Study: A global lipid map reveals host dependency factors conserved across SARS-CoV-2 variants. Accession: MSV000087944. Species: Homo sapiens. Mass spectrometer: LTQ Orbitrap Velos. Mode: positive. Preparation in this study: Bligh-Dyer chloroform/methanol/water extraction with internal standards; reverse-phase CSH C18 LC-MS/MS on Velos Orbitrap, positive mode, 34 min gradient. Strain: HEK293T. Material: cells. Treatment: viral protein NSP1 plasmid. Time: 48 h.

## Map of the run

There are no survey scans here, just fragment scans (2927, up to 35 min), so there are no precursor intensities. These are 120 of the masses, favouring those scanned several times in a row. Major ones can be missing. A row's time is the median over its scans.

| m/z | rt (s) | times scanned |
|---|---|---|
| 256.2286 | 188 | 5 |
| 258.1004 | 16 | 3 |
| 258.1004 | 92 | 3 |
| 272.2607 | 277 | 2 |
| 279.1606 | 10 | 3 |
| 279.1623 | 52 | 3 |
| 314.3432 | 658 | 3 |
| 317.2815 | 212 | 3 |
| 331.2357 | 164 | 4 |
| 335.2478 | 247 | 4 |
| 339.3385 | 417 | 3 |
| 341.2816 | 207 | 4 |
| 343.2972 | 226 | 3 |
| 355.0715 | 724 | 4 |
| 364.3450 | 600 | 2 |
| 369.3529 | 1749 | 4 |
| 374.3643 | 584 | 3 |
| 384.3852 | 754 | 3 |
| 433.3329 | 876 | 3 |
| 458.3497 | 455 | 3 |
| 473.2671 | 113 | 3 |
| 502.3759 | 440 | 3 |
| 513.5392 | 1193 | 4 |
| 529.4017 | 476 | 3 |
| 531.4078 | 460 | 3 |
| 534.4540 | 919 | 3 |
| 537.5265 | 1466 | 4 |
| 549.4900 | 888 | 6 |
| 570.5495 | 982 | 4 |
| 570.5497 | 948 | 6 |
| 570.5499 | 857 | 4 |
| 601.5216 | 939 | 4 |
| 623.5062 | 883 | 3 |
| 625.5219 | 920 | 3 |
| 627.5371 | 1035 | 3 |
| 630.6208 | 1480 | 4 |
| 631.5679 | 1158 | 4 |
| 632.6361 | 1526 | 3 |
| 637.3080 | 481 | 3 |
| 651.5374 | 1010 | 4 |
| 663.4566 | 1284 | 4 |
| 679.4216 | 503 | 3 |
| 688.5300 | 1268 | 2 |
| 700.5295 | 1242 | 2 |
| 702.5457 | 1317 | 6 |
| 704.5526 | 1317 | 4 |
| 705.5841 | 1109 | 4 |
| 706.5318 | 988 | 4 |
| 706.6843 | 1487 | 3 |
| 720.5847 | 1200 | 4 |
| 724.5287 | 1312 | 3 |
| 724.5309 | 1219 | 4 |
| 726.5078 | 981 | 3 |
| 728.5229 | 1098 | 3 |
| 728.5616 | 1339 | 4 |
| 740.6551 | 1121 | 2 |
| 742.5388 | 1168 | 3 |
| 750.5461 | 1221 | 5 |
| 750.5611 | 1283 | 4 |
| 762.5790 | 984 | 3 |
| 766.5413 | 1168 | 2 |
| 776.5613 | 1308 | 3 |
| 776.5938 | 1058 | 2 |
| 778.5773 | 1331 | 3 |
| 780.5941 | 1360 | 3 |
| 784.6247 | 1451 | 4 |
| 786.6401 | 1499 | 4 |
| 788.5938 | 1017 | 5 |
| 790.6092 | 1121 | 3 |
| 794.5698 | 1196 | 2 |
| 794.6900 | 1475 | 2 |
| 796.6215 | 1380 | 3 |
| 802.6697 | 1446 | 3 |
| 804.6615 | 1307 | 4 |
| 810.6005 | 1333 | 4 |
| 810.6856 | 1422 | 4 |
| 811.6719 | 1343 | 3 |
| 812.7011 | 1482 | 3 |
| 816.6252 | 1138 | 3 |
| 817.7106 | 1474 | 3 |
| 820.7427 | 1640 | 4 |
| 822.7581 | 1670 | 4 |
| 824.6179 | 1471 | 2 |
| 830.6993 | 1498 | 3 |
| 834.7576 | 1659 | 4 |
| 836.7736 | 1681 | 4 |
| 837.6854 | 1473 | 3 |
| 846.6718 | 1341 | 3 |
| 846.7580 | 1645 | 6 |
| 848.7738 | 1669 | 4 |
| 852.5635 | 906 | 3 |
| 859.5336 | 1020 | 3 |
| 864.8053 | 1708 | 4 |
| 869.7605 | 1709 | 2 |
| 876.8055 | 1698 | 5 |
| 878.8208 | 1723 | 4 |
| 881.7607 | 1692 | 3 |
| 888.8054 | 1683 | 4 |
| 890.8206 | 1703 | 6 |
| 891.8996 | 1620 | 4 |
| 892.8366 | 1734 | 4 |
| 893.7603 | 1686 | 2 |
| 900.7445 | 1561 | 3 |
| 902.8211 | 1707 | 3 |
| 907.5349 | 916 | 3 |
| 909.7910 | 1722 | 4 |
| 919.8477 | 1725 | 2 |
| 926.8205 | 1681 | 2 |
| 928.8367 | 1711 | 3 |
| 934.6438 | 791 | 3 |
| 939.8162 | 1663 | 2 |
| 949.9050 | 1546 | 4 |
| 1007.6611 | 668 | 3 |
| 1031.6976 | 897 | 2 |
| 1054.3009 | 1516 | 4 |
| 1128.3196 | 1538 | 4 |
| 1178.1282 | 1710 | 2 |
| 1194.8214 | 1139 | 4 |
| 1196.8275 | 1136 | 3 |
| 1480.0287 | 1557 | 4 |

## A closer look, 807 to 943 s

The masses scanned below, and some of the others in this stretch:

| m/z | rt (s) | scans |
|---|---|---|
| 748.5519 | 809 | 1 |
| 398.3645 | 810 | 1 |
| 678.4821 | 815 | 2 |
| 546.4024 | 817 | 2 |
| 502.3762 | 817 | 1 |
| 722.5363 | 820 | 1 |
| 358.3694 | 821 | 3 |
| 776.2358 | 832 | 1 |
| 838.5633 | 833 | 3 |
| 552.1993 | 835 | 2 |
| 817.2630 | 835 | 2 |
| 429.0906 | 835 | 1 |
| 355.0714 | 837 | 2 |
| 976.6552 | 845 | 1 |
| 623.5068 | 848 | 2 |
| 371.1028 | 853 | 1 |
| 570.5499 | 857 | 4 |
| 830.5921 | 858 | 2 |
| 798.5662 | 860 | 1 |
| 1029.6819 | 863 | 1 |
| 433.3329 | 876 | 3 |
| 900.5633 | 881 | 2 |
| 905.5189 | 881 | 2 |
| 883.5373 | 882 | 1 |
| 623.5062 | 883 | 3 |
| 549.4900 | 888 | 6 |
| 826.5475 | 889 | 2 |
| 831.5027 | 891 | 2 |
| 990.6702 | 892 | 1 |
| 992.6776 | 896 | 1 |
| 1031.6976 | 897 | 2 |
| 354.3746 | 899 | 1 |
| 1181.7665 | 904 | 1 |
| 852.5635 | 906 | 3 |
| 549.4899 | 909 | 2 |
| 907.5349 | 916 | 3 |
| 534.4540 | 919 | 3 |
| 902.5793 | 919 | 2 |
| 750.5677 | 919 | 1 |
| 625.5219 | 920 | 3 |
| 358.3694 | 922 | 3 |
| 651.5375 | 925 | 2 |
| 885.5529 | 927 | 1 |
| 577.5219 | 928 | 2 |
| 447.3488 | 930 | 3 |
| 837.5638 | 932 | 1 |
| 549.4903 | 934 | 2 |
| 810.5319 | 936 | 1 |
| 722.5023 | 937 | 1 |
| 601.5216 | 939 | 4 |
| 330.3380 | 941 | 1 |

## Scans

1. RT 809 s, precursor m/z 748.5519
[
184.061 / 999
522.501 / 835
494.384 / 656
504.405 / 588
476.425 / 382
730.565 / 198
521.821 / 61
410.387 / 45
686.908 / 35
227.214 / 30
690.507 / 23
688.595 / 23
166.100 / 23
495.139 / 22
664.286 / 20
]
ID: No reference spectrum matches. Candidate ion formulas, none certain: C40H79NO9P+, score 0.64. If right, neutral C40H78NO9P, [M+H]+. If C40H79NO9P+: peaks explained: 476.425 C27H59NO3P+, 184.061 C8H10NO4+.

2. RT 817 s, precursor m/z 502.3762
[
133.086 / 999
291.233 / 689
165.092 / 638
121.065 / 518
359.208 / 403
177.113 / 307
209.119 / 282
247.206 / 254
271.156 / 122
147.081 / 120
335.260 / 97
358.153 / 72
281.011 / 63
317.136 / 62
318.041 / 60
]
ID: [M+NH4]+ of C27H48O7; a weak lead is CCCCCCCCCc1ccc(OCCOCCOCCOCCOCCOCCO)cc1 or something close to it. Estimated probability 0.51. Likely class: Benzene and substituted derivatives.
Peak formulas, by exact mass: 121.065 C8H9O+; 147.081 C10H11O+; 165.092 C10H13O2+; 247.206 C17H27O+; 271.156 C14H23O5+; 359.208 C18H31O7+
Candidates for C27H48O7 [M+NH4]+, with the chance of each: CCCCCCCCCc1ccc(OCCOCCOCCOCCOCCOCCO)cc1, p=0.37; CCCCCCC(C)(C)c1ccc(OCCOCCOCCOCCOCCOCCO)cc1, p=0.29; CCC(C)CCC(CC)c1ccc(OCCOCCOCCOCCOCCOCCO)cc1, p=0.04; none of these, p=0.30

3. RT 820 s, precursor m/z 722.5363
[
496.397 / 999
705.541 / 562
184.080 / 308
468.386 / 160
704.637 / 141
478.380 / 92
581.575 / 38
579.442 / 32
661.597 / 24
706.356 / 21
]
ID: Tentative composition C38H77NO9P+. A better scan would help confirm this.

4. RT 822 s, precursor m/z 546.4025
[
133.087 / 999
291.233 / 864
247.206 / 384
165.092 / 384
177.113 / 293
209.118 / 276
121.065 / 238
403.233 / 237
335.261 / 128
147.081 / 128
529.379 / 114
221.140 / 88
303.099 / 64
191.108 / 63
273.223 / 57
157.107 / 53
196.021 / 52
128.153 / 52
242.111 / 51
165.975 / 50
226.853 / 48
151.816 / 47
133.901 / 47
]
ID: [M+NH4]+ of C29H52O8; a weak lead is CCCCCCCCCc1ccc(OCCOCCOCCOCCOCCOCCOCCO)cc1 or something close to it. Estimated probability 0.51.
Peak formulas, by exact mass: 121.065 C8H9O+; 147.081 C10H11O+; 165.092 C10H13O2+; 191.108 C12H15O2+; 209.118 C12H17O3+; 247.206 C17H27O+; 273.223 C19H29O+; 291.233 C19H31O2+
Candidates for C29H52O8 [M+NH4]+, with the chance of each: CCCCCCCCCc1ccc(OCCOCCOCCOCCOCCOCCOCCO)cc1, p=0.21; CCCCCCC(C)(C)c1ccc(OCCOCCOCCOCCOCCOCCOCCO)cc1, p=0.17; none of these, p=0.62

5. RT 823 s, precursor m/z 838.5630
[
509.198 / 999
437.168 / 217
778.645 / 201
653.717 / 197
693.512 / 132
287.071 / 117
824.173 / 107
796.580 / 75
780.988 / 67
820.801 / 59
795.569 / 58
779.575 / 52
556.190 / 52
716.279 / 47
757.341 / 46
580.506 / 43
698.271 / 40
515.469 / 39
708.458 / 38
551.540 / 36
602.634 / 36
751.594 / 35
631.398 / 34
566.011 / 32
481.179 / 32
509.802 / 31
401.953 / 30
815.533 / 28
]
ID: Tentative composition C46H81NO10P+. Much of the strong signal is not assigned to this ion.

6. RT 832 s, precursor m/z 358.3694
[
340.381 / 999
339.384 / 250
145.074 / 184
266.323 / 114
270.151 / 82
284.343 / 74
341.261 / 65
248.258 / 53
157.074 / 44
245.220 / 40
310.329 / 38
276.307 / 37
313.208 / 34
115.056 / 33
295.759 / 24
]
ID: Tentative composition C22H48NO2+. Much of the strong signal is not assigned to this ion.

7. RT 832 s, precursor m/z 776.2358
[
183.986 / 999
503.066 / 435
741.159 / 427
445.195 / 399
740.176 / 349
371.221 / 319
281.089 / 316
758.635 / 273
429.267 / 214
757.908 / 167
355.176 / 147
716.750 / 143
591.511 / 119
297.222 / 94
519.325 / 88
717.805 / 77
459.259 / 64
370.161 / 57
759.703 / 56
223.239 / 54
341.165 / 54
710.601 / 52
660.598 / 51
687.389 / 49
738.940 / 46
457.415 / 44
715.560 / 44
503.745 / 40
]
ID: Reads as siloxane background ion. A better scan would help confirm this. Estimated probability 0.93.

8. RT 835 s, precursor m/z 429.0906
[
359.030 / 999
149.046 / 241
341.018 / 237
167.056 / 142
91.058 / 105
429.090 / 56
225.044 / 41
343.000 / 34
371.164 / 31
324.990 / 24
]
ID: Reads as siloxane background ion. Estimated probability 0.95.

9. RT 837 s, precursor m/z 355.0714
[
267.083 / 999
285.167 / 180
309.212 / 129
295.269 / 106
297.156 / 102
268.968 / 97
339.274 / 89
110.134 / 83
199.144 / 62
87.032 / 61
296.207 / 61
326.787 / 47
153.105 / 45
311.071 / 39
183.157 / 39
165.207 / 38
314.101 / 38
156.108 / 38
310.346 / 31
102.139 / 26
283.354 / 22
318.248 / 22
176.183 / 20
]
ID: Reads as siloxane background ion. A better scan would help confirm this. Estimated probability 0.93.

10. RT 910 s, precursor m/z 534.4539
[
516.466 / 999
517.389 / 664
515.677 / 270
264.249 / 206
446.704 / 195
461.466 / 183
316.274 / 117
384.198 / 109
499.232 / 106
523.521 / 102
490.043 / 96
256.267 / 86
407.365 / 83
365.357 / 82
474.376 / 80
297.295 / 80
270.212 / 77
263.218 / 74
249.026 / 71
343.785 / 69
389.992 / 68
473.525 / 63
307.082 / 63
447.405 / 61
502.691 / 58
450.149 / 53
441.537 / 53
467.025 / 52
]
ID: Tentative composition C33H60NO4+. A better scan would help confirm this. Much of the strong signal is not assigned to this ion.

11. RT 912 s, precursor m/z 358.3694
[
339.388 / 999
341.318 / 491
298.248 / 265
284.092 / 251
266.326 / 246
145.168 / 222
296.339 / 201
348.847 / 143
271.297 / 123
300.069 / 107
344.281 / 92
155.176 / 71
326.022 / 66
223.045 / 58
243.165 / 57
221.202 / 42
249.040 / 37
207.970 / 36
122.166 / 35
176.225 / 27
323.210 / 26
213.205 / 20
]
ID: Tentative composition C22H48NO2+.

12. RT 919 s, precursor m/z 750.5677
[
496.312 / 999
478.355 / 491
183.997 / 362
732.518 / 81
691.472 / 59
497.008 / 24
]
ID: Tentative composition C40H81NO9P+. A better scan would help confirm this.

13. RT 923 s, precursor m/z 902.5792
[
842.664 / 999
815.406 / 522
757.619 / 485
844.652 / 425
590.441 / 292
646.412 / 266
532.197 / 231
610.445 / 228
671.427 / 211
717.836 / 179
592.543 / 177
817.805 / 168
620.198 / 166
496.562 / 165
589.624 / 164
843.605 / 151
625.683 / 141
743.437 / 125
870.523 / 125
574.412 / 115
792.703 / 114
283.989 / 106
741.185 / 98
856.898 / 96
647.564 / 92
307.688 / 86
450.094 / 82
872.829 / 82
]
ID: Tentative composition C47H85NO13P+.

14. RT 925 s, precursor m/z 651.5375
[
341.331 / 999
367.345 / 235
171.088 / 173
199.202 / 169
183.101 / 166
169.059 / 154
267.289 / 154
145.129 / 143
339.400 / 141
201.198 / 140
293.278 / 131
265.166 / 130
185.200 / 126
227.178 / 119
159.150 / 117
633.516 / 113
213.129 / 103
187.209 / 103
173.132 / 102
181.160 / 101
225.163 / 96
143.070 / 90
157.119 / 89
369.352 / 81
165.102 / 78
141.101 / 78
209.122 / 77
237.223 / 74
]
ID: The ion is C43H71O4+. A better scan would help confirm this. Much of the strong signal is not assigned to this ion.

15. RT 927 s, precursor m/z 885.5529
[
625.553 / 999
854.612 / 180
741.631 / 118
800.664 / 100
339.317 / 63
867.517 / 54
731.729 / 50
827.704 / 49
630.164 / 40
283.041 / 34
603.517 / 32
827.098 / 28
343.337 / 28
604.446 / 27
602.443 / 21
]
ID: Tentative composition C47H82O13P+. A better scan would help confirm this.

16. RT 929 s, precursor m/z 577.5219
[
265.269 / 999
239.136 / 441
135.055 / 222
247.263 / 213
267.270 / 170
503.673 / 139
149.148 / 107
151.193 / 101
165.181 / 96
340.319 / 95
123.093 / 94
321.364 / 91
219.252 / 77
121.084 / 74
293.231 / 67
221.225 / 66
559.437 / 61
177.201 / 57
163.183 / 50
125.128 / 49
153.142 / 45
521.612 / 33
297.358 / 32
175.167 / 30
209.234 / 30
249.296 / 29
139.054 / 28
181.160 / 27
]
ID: The ion is C37H69O4+. A better scan would help confirm this. Much of the strong signal is not assigned to this ion.

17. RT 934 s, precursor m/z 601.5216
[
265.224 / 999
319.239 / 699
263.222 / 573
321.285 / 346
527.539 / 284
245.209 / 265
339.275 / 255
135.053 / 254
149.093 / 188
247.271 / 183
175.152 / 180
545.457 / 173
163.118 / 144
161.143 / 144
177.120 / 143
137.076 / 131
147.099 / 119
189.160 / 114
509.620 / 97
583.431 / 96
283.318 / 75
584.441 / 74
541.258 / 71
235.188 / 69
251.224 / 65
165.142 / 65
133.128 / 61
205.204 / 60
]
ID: Tentative composition C39H69O4+. Much of the strong signal is not assigned to this ion.

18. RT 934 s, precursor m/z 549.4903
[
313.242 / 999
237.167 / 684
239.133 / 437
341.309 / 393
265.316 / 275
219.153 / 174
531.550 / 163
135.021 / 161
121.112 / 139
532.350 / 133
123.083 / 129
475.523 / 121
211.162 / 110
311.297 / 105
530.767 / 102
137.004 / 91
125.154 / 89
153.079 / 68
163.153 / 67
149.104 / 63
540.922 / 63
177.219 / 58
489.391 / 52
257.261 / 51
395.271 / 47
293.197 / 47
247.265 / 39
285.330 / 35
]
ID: The ion is C35H65O4+. A better scan would help confirm this. Much of the strong signal is not assigned to this ion.

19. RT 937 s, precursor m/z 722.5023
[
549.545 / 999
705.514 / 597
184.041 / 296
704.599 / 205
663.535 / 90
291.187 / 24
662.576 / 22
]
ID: Tentative composition C37H73NO10P+. A better scan would help confirm this.

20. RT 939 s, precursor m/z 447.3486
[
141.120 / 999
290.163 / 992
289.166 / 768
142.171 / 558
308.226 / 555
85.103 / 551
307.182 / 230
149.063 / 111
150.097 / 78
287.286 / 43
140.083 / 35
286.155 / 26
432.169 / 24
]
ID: Tentative composition C28H47O4+. A better scan would help confirm this. Much of the strong signal is not assigned to this ion.

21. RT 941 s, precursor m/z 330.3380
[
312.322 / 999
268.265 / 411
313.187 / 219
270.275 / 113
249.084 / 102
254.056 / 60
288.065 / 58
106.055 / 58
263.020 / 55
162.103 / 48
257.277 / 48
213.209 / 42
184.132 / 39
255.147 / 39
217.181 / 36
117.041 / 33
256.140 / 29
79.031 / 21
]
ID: Tentative composition C20H44NO2+. Much of the strong signal is not assigned to this ion.

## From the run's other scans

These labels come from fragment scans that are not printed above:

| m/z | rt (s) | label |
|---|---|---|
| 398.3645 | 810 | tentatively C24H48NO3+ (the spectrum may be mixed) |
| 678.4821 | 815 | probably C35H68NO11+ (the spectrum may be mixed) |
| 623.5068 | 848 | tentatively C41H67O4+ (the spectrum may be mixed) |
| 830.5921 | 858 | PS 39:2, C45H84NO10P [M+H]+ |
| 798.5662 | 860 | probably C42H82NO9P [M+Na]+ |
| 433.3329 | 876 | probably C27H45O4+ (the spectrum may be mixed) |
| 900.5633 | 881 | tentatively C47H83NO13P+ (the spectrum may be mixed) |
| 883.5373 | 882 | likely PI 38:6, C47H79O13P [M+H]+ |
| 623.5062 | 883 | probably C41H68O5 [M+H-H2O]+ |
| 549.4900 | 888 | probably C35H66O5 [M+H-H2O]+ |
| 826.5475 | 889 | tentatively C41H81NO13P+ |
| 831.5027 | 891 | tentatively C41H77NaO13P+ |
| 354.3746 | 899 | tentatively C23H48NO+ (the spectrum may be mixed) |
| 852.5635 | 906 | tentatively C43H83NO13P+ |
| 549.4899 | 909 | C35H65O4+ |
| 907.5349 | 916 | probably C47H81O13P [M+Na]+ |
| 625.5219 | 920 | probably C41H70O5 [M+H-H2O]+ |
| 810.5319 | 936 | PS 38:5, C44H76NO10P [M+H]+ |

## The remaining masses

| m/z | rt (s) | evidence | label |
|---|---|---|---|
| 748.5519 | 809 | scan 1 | no label |
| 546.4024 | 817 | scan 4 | tentatively CCCCCCCCCc1ccc(OCCOCCOCCOCCOCCOCCOCCO)cc1 or an isomer, C29H52O8 [M+NH4]+, usually a lab contaminant |
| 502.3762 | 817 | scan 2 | tentatively CCCCCCCCCc1ccc(OCCOCCOCCOCCOCCOCCO)cc1 or an isomer, C27H48O7 [M+NH4]+, usually a lab contaminant |
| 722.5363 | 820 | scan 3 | tentatively C38H77NO9P+ |
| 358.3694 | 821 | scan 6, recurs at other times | tentatively C22H48NO2+ (the spectrum may be mixed) (perhaps background, or a peak's tail) |
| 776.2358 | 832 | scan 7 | probably a siloxane background ion |
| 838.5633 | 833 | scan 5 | tentatively C46H81NO10P+ (the spectrum may be mixed) |
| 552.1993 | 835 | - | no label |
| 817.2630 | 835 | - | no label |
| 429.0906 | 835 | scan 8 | probably a siloxane background ion |
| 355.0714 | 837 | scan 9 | probably a siloxane background ion |
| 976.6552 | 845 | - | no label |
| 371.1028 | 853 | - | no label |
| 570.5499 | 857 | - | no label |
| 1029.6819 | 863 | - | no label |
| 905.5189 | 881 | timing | probably [M+Na]+ of the molecule that gives 883.5373 (likely PI 38:6) |
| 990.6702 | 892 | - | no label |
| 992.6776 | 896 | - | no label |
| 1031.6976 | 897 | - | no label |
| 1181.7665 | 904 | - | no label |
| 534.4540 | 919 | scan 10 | tentatively C33H60NO4+ (the spectrum may be mixed) |
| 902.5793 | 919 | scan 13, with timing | probably [M+NH4]+ of the molecule that gives 907.5349 (C47H81O13P) |
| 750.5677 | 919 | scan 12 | tentatively C40H81NO9P+ |
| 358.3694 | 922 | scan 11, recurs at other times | tentatively C22H48NO2+ (perhaps background, or a peak's tail) |
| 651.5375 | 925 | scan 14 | probably C43H71O4+ (the spectrum may be mixed) |
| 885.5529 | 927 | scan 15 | tentatively C47H82O13P+ |
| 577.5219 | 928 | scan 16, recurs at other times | probably C37H69O4+ (the spectrum may be mixed) (perhaps background, or a peak's tail) |
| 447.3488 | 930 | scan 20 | tentatively C28H47O4+ (the spectrum may be mixed) |
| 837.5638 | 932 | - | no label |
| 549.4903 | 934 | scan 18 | probably C35H65O4+ (the spectrum may be mixed) |
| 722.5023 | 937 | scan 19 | tentatively C37H73NO10P+ |
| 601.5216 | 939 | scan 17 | tentatively C39H69O4+ (the spectrum may be mixed) |
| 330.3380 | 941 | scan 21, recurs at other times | tentatively C20H44NO2+ (the spectrum may be mixed) (perhaps background, or a peak's tail) |

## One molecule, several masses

- At 882 s, 2 masses probably come from one molecule, likely PI 38:6 (C47H79O13P): 883.5373 [M+H]+ and 905.5189 [M+Na]+.
- At 916 s, 2 masses probably come from one molecule, C47H81O13P: 907.5349 [M+Na]+ and 902.5793 [M+NH4]+.